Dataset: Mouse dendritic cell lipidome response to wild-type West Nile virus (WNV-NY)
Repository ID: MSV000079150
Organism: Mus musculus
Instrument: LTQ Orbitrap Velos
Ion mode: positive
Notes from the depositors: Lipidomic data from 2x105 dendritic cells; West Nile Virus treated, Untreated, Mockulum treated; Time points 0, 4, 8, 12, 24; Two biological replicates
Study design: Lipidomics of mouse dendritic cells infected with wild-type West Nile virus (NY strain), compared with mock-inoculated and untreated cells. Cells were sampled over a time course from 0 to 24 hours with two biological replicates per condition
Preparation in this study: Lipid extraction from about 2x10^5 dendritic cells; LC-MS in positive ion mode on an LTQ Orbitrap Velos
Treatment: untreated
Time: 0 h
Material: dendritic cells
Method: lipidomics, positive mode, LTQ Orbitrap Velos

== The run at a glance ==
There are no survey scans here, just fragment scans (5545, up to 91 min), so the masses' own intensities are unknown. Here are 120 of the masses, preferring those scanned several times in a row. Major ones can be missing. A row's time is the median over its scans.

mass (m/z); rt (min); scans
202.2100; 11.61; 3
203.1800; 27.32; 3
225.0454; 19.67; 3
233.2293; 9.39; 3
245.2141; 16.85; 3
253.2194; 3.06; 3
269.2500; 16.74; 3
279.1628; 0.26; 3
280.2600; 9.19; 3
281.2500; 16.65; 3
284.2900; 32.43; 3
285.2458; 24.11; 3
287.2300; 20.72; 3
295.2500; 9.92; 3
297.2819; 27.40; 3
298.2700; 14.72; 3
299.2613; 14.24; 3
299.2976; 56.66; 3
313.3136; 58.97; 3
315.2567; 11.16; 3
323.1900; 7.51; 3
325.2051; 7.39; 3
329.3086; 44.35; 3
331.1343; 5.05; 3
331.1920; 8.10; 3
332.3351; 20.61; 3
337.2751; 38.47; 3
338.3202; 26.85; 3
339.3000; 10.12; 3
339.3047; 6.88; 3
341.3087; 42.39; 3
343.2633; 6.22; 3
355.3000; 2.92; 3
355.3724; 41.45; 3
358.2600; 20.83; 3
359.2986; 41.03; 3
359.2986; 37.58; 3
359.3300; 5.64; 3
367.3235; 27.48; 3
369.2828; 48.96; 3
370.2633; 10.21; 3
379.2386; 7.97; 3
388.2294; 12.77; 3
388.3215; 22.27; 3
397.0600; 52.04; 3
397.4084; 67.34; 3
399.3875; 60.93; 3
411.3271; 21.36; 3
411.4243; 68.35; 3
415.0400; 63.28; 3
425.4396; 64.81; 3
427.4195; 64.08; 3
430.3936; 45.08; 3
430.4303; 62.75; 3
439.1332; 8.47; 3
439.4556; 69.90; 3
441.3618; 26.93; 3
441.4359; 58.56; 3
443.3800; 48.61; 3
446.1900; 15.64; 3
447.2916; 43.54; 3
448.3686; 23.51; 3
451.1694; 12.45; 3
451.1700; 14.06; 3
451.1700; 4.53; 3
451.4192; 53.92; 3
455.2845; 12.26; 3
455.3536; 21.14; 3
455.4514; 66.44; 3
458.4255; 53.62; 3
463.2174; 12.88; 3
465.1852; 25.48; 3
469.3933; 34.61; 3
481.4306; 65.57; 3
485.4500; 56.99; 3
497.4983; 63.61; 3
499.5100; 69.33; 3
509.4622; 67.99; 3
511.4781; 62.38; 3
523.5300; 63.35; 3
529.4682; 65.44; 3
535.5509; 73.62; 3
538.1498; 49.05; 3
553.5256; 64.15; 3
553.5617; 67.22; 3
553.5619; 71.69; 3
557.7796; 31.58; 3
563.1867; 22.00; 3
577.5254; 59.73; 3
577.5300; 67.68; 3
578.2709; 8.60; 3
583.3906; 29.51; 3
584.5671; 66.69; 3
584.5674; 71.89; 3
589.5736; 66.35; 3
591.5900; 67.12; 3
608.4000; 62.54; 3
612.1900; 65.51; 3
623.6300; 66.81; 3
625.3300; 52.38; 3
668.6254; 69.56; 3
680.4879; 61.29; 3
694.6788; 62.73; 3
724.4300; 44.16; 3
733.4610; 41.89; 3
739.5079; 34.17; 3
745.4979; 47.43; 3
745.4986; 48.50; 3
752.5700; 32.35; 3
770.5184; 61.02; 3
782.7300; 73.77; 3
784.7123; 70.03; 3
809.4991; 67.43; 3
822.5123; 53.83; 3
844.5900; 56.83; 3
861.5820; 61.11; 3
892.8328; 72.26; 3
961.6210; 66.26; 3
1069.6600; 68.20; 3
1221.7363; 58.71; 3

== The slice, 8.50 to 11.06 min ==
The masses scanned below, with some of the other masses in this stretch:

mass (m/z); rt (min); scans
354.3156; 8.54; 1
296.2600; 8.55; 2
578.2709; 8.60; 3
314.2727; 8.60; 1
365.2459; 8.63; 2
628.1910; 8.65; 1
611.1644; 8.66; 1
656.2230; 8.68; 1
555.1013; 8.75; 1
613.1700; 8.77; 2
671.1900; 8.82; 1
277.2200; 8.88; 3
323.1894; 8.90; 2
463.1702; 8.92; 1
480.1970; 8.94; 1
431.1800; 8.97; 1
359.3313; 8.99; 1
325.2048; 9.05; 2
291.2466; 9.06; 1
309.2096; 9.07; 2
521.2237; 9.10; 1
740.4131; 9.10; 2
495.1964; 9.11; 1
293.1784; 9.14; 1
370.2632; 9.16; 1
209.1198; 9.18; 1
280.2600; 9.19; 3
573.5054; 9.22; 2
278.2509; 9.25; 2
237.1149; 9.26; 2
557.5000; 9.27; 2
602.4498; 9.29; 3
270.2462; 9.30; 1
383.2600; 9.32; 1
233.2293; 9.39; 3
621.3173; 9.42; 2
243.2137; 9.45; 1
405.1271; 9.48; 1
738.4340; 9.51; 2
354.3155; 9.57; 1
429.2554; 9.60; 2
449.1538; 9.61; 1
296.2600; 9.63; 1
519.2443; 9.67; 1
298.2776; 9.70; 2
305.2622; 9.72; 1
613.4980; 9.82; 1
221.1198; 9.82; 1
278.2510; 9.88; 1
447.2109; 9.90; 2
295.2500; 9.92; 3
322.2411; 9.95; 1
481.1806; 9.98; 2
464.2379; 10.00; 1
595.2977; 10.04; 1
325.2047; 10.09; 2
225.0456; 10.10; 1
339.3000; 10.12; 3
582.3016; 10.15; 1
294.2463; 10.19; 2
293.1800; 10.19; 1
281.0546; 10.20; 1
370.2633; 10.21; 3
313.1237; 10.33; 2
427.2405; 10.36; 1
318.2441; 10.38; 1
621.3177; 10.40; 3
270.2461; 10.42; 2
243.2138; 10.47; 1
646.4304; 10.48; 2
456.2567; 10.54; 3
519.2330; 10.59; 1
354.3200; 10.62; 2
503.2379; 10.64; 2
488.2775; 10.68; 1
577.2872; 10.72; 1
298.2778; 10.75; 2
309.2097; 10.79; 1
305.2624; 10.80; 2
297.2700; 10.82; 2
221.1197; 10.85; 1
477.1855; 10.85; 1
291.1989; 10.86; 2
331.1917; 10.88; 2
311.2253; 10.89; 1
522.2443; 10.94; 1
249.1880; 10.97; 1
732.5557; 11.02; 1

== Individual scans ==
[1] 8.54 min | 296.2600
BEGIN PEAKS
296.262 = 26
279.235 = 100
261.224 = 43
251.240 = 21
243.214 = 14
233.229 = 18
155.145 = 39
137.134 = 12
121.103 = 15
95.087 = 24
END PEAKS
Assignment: Best ion formula, uncertain: C18H34NO2+.
Peaks: 95.087: C7H11+ | 121.103: C9H13+ (loss of C9H21NO2) | 137.134: C10H17+ (loss of C8H17NO2) | 155.145: C10H19O+ (loss of C8H15NO) | 233.229: C17H29+ (loss of CH5NO2) | 243.214: C18H27+ (loss of 2 H2O + NH3) | 251.240: C17H31O+ (loss of CH3NO) | 261.224: C18H29O+ (loss of H2O + NH3) | 279.235: C18H31O2+ (loss of NH3) | 296.262: C18H34NO2+ precursor

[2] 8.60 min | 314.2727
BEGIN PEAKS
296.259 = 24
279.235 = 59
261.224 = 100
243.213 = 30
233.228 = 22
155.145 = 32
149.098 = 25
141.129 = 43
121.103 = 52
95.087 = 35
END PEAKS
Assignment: Best ion formula, uncertain: C18H36NO3+. Another ion of the same compound would help confirm this.
Peaks: 95.087: C7H11+ | 121.103: C9H13+ | 141.129: C9H17O+ (loss of C9H19NO2) | 149.098: C10H13O+ | 155.145: C10H19O+ (loss of C8H17NO2) | 233.228: C17H29+ | 243.213: C18H27+ | 261.224: C18H29O+ (loss of 2 H2O + NH3) | 279.235: C18H31O2+ (loss of H2O + NH3) | 296.259: C18H34NO2+ (loss of H2O)

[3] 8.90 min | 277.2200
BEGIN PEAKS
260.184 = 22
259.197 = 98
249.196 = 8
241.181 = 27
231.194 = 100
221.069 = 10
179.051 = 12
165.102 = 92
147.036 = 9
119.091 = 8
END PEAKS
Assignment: Best ion formula, uncertain: C18H29O2+. This scan alone may not settle the call. Some main peaks are unassigned, so the spectrum may be mixed.

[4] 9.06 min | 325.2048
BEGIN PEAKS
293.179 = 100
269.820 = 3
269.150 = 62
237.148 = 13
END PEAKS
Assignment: C18H29O5+; most likely C18H28O5 as [M+H]+. No structure assigned. This scan alone may not settle the call.
Peaks: 293.179: C17H25O4+ (loss of CH4O)

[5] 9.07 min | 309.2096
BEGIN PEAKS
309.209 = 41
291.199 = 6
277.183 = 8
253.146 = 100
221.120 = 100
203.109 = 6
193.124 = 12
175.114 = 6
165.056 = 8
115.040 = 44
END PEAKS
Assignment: C18H29O4+; most likely C18H28O4 as [M+H]+. No structure assigned.
Peaks: 115.040: C5H7O3+ (loss of C13H22O) | 165.056: C9H9O3+ (loss of C9H20O) | 175.114: C12H15O+ (loss of C6H14O3) | 193.124: C12H17O2+ (loss of C6H12O2) | 221.120: C13H17O3+ (loss of C5H12O) | 253.146: C14H21O4+ (loss of C4H8) | 277.183: C17H25O3+ (loss of CH4O) | 291.199: C18H27O3+ (loss of H2O) | 309.209: C18H29O4+ precursor

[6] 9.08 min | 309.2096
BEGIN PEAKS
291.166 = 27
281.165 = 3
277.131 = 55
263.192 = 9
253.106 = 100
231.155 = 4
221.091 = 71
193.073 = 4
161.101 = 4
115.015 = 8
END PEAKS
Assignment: Composition C18H29O4+; not identified further. This scan alone may not settle the call. Some main peaks are unassigned, so the spectrum may be mixed.

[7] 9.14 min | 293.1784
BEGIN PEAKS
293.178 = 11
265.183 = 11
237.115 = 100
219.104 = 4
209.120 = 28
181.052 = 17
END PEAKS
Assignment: Best ion formula, uncertain: C17H25O4+.
Peaks: 181.052: C9H9O4+ (loss of C8H16) | 209.120: C12H17O3+ (loss of C5H8O) | 237.115: C13H17O4+ (loss of C4H8) | 265.183: C16H25O3+ (loss of CO) | 293.178: C17H25O4+ precursor

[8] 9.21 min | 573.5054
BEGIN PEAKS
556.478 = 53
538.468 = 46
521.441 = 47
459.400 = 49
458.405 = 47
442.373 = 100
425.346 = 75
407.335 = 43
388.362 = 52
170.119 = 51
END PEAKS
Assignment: Best ion formula, uncertain: C36H65N2O3+.
Peaks: 170.119: C9H16NO2+ | 388.362: C26H46NO+ (loss of C10H19NO2) | 407.335: C24H43N2O3+ (loss of C12H22) | 442.373: C29H48NO2+ (loss of C7H17NO) | 458.405: C30H52NO2+ (loss of C6H13NO) | 538.468: C36H60NO2+ (loss of H2O + NH3) | 556.478: C36H62NO3+ (loss of NH3)

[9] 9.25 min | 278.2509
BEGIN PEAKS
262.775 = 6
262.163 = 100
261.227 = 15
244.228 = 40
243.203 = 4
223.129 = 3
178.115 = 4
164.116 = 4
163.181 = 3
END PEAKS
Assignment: Best ion formula, uncertain: C18H32NO+. This scan alone may not settle the call. Some main peaks are unassigned, so the spectrum may be mixed.

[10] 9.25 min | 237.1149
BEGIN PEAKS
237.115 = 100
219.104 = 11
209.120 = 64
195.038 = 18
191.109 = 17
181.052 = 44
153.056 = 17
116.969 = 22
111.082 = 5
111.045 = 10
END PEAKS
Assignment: Composition C13H17O4+; not identified further.
Peaks: 111.045: C6H7O2+ (loss of C7H10O2) | 111.082: C7H11O+ (loss of C6H6O3) | 153.056: C8H9O3+ (loss of C5H8O) | 181.052: C9H9O4+ (loss of C4H8) | 191.109: C12H15O2+ (loss of CH2O2) | 209.120: C12H17O3+ (loss of CO) | 219.104: C13H15O3+ (loss of H2O) | 237.115: C13H17O4+ precursor

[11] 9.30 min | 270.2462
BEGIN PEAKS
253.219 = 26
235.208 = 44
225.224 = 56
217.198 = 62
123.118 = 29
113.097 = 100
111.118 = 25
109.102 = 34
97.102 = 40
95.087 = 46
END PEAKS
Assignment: Best ion formula, uncertain: C16H32NO2+. This scan alone may not settle the call.
Peaks: 95.087: C7H11+ (loss of C9H21NO2) | 97.102: C7H13+ (loss of C9H19NO2) | 109.102: C8H13+ (loss of C8H19NO2) | 111.118: C8H15+ (loss of C8H17NO2) | 113.097: C7H13O+ (loss of C9H19NO) | 123.118: C9H15+ (loss of C7H17NO2) | 217.198: C16H25+ (loss of 2 H2O + NH3) | 225.224: C15H29O+ (loss of CH3NO) | 235.208: C16H27O+ (loss of H2O + NH3) | 253.219: C16H29O2+ (loss of NH3)

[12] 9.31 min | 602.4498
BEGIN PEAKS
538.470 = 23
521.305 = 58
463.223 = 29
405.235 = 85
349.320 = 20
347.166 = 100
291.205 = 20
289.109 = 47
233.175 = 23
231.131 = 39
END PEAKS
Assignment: Best ion formula, uncertain: C29H64NO11+. This scan alone may not settle the call. Some main peaks are unassigned, so the spectrum may be mixed.

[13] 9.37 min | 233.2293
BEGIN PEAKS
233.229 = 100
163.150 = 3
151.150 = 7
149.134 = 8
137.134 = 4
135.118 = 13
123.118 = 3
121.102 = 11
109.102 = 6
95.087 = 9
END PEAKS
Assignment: Composition C17H29+; not identified further.
Peaks: 95.087: C7H11+ (loss of C10H18) | 109.102: C8H13+ (loss of C9H16) | 121.102: C9H13+ (loss of C8H16) | 123.118: C9H15+ (loss of C8H14) | 135.118: C10H15+ (loss of C7H14) | 137.134: C10H17+ (loss of C7H12) | 149.134: C11H17+ (loss of C6H12) | 151.150: C11H19+ (loss of C6H10) | 163.150: C12H19+ (loss of C5H10) | 233.229: C17H29+ precursor

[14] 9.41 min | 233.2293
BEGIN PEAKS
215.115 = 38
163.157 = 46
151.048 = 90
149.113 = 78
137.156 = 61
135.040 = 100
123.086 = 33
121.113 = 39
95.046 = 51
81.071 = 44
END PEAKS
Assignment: Best ion formula, uncertain: C17H29+. This scan alone may not settle the call. Some main peaks are unassigned, so the spectrum may be mixed.

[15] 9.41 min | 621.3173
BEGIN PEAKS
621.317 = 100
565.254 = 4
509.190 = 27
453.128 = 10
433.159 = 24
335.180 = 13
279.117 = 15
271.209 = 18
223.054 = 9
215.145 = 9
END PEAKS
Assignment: C33H51O7P2+; most likely C33H50O7P2 as [M+H]+. No structure assigned. Likely class: Benzene and substituted derivatives.
Peaks: 215.145: C15H19O+ | 271.209: C19H27O+ | 433.159: C19H31O7P2+ (loss of C14H20) | 453.128: C21H27O7P2+ (loss of C12H24) | 509.190: C25H35O7P2+ (loss of C8H16) | 565.254: C29H43O7P2+ (loss of C4H8) | 621.317: C33H51O7P2+ precursor

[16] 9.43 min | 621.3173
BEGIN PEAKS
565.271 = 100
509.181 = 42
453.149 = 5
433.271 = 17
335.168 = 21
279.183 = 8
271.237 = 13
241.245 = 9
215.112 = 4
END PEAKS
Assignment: Composition C33H51O7P2+; not identified further. This scan alone may not settle the call. Some main peaks are unassigned, so the spectrum may be mixed.

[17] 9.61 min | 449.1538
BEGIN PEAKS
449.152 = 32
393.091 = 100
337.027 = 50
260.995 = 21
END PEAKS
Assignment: Best ion formula, uncertain: C19H31O8P2+. This scan alone may not settle the call.
Peaks: 260.995: C5H11O8P2+ (loss of C14H20) | 337.027: C11H15O8P2+ (loss of C8H16) | 393.091: C15H23O8P2+ (loss of C4H8) | 449.152: C19H31O8P2+ precursor
Possible structures for C19H30O8P2 [M+H]+ (probability): CC(C)(C)c1ccc(OP2(=O)OCC3(COP(=O)(O)OC3)CO2)c(C(C)(C)C)c1, p=0.32 | none of these, p=0.68

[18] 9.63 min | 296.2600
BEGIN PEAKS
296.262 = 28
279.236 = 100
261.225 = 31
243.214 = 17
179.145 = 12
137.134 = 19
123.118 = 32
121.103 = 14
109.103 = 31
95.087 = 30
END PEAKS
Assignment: Best ion formula, uncertain: C18H34NO2+.
Peaks: 95.087: C7H11+ | 109.103: C8H13+ (loss of C10H21NO2) | 121.103: C9H13+ (loss of C9H21NO2) | 123.118: C9H15+ (loss of C9H19NO2) | 137.134: C10H17+ (loss of C8H17NO2) | 179.145: C12H19O+ (loss of C6H15NO) | 243.214: C18H27+ (loss of 2 H2O + NH3) | 261.225: C18H29O+ (loss of H2O + NH3) | 279.236: C18H31O2+ (loss of NH3) | 296.262: C18H34NO2+ precursor

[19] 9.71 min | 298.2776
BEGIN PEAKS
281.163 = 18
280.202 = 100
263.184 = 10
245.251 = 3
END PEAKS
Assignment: Composition C18H36NO2+; not identified further. This scan alone may not settle the call. Some main peaks are unassigned, so the spectrum may be mixed.

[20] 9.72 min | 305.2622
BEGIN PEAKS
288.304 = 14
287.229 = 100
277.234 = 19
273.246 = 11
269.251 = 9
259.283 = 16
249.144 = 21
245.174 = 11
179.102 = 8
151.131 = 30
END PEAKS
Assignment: Best ion formula, uncertain: C19H33N2O+. This scan alone may not settle the call.
Peaks: 277.234: C17H29N2O+ (loss of C2H4)

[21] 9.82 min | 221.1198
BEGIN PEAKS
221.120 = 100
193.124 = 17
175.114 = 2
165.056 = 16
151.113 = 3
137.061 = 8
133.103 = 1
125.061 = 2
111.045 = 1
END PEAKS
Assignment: C13H17O3+; most likely C13H16O3 as [M+H]+. No structure assigned.
Peaks: 125.061: C7H9O2+ (loss of C6H8O) | 133.103: C10H13+ (loss of C3H4O3) | 137.061: C8H9O2+ (loss of C5H8O) | 151.113: C10H15O+ (loss of C3H2O2) | 165.056: C9H9O3+ (loss of C4H8) | 175.114: C12H15O+ (loss of CH2O2) | 193.124: C12H17O2+ (loss of CO) | 221.120: C13H17O3+ precursor
Possible structures for C13H16O3 [M+H]+ (probability): 8-methoxy-2,2-dimethyl-3,4-dihydrochromene-6-carbaldehyde, COc1cc(C=O)cc2c1OC(C)(C)CC2, p=0.11 | 7-methoxy-2,2-dimethyl-3,4-dihydrochromene-6-carbaldehyde, COc1cc2c(cc1C=O)CCC(C)(C)O2, p=0.04 | 2-hydroxy-4-methoxy-5-(2-methylbut-3-en-2-yl)benzaldehyde, C=CC(C)(C)c1cc(C=O)c(O)cc1OC, p=0.03 | none of these, p=0.82

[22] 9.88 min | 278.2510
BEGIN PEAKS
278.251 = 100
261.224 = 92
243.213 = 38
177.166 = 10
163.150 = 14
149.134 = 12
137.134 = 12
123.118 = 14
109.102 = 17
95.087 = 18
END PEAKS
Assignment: Composition C18H32NO+; not identified further.
Peaks: 95.087: C7H11+ (loss of C11H21NO) | 109.102: C8H13+ (loss of C10H19NO) | 123.118: C9H15+ (loss of C9H17NO) | 137.134: C10H17+ (loss of C8H15NO) | 149.134: C11H17+ (loss of C7H15NO) | 163.150: C12H19+ (loss of C6H13NO) | 177.166: C13H21+ (loss of C5H11NO) | 243.213: C18H27+ (loss of H2O + NH3) | 261.224: C18H29O+ (loss of NH3) | 278.251: C18H32NO+ precursor

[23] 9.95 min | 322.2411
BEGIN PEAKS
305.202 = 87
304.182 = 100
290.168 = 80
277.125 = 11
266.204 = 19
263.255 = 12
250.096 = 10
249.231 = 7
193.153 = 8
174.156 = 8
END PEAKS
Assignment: Best ion formula, uncertain: C19H32NO3+. This scan alone may not settle the call. Some main peaks are unassigned, so the spectrum may be mixed.

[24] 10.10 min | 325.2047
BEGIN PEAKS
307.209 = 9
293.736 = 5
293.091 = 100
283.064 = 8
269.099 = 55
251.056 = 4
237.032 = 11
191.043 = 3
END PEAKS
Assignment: Best ion formula, uncertain: C18H29O5+. This scan alone may not settle the call. Some main peaks are unassigned, so the spectrum may be mixed.

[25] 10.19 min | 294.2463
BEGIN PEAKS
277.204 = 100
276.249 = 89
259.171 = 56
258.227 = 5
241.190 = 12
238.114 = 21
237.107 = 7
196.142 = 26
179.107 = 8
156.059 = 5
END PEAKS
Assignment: Best ion formula, uncertain: C18H32NO2+. This scan alone may not settle the call. Some main peaks are unassigned, so the spectrum may be mixed.

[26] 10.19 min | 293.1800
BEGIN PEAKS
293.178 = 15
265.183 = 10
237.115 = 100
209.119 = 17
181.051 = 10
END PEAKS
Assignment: Best ion formula, uncertain: C17H25O4+.
Peaks: 181.051: C9H9O4+ (loss of C8H16) | 209.119: C12H17O3+ (loss of C5H8O) | 237.115: C13H17O4+ (loss of C4H8) | 265.183: C16H25O3+ (loss of CO) | 293.178: C17H25O4+ precursor

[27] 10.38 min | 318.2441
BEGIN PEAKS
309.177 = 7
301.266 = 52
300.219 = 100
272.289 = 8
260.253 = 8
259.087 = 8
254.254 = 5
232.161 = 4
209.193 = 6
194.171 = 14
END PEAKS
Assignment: Composition C18H33NNaO2+; not identified further. Another ion of the same compound would help confirm this.

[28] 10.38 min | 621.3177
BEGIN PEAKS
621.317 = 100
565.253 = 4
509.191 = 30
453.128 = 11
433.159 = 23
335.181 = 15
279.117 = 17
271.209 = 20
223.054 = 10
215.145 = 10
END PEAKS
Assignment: C33H51O7P2+; most likely C33H50O7P2 as [M+H]+. No structure assigned. Likely class: Benzene and substituted derivatives.
Peaks: 215.145: C15H19O+ | 271.209: C19H27O+ | 433.159: C19H31O7P2+ (loss of C14H20) | 453.128: C21H27O7P2+ (loss of C12H24) | 509.191: C25H35O7P2+ (loss of C8H16) | 565.253: C29H43O7P2+ (loss of C4H8) | 621.317: C33H51O7P2+ precursor

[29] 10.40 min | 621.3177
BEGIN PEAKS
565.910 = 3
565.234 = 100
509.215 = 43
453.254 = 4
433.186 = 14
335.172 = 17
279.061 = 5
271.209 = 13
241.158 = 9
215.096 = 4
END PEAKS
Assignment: Composition C33H51O7P2+; not identified further. This scan alone may not settle the call. Some main peaks are unassigned, so the spectrum may be mixed.

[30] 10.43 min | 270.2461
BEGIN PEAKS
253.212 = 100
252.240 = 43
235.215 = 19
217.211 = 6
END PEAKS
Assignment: Best ion formula, uncertain: C16H32NO2+. This scan alone may not settle the call. Some main peaks are unassigned, so the spectrum may be mixed.

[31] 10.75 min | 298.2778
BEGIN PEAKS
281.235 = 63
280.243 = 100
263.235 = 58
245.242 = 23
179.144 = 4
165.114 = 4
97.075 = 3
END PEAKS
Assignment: Best ion formula, uncertain: C18H36NO2+. This scan alone may not settle the call.

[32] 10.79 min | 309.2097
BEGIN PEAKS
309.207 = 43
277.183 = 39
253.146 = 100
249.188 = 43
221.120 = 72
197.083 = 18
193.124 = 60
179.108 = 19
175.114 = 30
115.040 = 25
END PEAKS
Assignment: C18H29O4+; most likely C18H28O4 as [M+H]+. No structure assigned.
Peaks: 115.040: C5H7O3+ (loss of C13H22O) | 175.114: C12H15O+ (loss of C6H14O3) | 179.108: C11H15O2+ (loss of C7H14O2) | 193.124: C12H17O2+ (loss of C6H12O2) | 197.083: C10H13O4+ (loss of C8H16) | 221.120: C13H17O3+ (loss of C5H12O) | 249.188: C16H25O2+ (loss of C2H4O2) | 253.146: C14H21O4+ (loss of C4H8) | 277.183: C17H25O3+ (loss of CH4O) | 309.207: C18H29O4+ precursor

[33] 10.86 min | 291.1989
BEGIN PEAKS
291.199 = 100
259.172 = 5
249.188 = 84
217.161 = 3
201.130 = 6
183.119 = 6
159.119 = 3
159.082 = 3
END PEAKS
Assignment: Elutes with scan 32, and together they fit one molecule, C18H28O4, as [M+H]+ there and [M+H-H2O]+ here. The ion is then C18H27O3+.
Peaks: 201.130: C14H17O+ (loss of C4H10O2) | 249.188: C16H25O2+ (loss of C2H2O) | 259.172: C17H23O2+ (loss of CH4O) | 291.199: C18H27O3+ precursor

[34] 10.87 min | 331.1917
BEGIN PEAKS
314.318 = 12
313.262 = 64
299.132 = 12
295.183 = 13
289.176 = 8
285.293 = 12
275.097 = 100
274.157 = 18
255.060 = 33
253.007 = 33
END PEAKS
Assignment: Best ion formula, uncertain: C18H28NaO4+. Another ion of the same compound would help confirm this. Some main peaks are unassigned, so the spectrum may be mixed.

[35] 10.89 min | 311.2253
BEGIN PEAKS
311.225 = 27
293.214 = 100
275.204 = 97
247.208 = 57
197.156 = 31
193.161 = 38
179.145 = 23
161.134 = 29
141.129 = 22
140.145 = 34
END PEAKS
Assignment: C18H31O4+; most likely C18H30O4 as [M+H]+. No structure assigned. This scan alone may not settle the call.
Peaks: 141.129: C9H17O+ (loss of C9H14O3) | 161.134: C12H17+ (loss of C6H14O4) | 179.145: C12H19O+ (loss of C6H12O3) | 193.161: C13H21O+ (loss of C5H10O3) | 197.156: C12H21O2+ (loss of C6H10O2) | 247.208: C17H27O+ (loss of CH2O2 + H2O) | 275.204: C18H27O2+ (loss of 2 H2O) | 293.214: C18H29O3+ (loss of H2O) | 311.225: C18H31O4+ precursor

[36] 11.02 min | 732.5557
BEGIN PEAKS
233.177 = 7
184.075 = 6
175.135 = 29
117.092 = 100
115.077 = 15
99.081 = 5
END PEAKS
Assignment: [M+NH4]+ of C36H74O13, probably PPG (12), CC(O)COC(C)COC(C)COC(C)COC(C)COC(C)COC(C)COC(C)COC(C)COC(C)COC(C)COC(C)CO. Likely class: Organooxygen compounds.
Peaks: 99.081: C6H11O+ | 115.077: C6H11O2+ | 117.092: C6H13O2+ | 175.135: C9H19O3+ | 233.177: C12H25O4+
Possible structures for C36H74O13 [M+NH4]+ (probability): PPG (12), CC(O)COC(C)COC(C)COC(C)COC(C)COC(C)COC(C)COC(C)COC(C)COC(C)COC(C)COC(C)CO, p=0.87 | none of these, p=0.13

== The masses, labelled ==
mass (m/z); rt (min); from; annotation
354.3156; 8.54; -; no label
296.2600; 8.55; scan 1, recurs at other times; tentatively C18H34NO2+ (perhaps background, or a peak's tail)
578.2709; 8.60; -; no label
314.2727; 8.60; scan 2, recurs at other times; tentatively C18H36NO3+ (perhaps background, or a peak's tail)
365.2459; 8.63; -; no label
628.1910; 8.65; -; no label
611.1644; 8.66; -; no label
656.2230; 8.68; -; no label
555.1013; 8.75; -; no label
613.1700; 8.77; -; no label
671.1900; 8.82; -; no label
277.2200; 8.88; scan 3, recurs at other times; tentatively C18H29O2+ (the spectrum may be mixed) (perhaps background, or a peak's tail)
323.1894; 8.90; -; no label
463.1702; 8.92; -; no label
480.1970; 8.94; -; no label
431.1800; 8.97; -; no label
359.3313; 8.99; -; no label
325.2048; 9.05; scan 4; probably C18H28O5 [M+H]+
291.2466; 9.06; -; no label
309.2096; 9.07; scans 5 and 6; probably C18H28O4 [M+H]+
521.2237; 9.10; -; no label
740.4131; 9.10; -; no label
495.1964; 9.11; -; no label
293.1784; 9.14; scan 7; tentatively C17H25O4+
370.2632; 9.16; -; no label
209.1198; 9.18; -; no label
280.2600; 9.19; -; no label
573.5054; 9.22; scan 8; tentatively C36H65N2O3+
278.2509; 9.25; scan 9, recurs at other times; tentatively C18H32NO+ (the spectrum may be mixed) (perhaps background, or a peak's tail)
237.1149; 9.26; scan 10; C13H17O4+
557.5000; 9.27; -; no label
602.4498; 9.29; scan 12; tentatively C29H64NO11+ (the spectrum may be mixed)
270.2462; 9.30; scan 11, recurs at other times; tentatively C16H32NO2+ (perhaps background, or a peak's tail)
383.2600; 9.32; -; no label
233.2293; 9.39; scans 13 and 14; C17H29+
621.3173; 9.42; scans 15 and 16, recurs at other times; probably C33H50O7P2 [M+H]+ (perhaps background, or a peak's tail)
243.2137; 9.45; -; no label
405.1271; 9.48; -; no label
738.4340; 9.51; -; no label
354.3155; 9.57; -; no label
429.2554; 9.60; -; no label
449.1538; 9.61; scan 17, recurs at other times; tentatively C19H31O8P2+ (perhaps background, or a peak's tail)
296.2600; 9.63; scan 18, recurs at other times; tentatively C18H34NO2+ (perhaps background, or a peak's tail)
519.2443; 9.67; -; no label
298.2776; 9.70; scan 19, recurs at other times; probably C18H36NO2+ (the spectrum may be mixed) (perhaps background, or a peak's tail)
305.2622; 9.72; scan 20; tentatively C19H33N2O+
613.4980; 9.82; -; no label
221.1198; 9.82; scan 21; probably C13H16O3 [M+H]+
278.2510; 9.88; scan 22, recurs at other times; C18H32NO+ (perhaps background, or a peak's tail)
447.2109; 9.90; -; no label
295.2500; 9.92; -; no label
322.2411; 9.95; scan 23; tentatively C19H32NO3+ (the spectrum may be mixed)
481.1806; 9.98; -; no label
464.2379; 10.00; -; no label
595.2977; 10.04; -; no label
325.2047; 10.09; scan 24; tentatively C18H29O5+ (the spectrum may be mixed)
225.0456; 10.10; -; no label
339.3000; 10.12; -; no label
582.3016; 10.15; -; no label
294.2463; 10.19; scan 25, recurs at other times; tentatively C18H32NO2+ (the spectrum may be mixed) (perhaps background, or a peak's tail)
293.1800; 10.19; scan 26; tentatively C17H25O4+
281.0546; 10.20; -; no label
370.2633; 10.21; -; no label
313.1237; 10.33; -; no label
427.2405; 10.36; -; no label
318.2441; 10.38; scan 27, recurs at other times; probably C18H33NNaO2+ (perhaps background, or a peak's tail)
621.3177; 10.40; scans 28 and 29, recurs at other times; probably C33H50O7P2 [M+H]+ (perhaps background, or a peak's tail)
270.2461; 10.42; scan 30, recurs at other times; tentatively C16H32NO2+ (the spectrum may be mixed) (perhaps background, or a peak's tail)
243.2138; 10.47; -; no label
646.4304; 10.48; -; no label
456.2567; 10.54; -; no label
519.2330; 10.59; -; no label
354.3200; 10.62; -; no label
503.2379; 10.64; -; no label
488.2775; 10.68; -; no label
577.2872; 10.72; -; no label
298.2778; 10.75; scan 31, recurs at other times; tentatively C18H36NO2+ (perhaps background, or a peak's tail)
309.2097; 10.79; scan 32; probably C18H28O4 [M+H]+
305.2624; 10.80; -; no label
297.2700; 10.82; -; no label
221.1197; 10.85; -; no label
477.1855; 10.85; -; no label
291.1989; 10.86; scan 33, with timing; probably [M+H-H2O]+ of the molecule that gives 309.2097 (C18H28O4)
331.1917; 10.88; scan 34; tentatively C18H28NaO4+ (the spectrum may be mixed)
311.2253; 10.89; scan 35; probably C18H30O4 [M+H]+
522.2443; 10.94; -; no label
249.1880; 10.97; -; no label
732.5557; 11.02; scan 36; likely PPG (12), C36H74O13 [M+NH4]+, usually a lab contaminant

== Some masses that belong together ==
- At 10.79 min, 2 masses probably come from one molecule, C18H28O4: 309.2097 [M+H]+ and 291.1989 [M+H-H2O]+.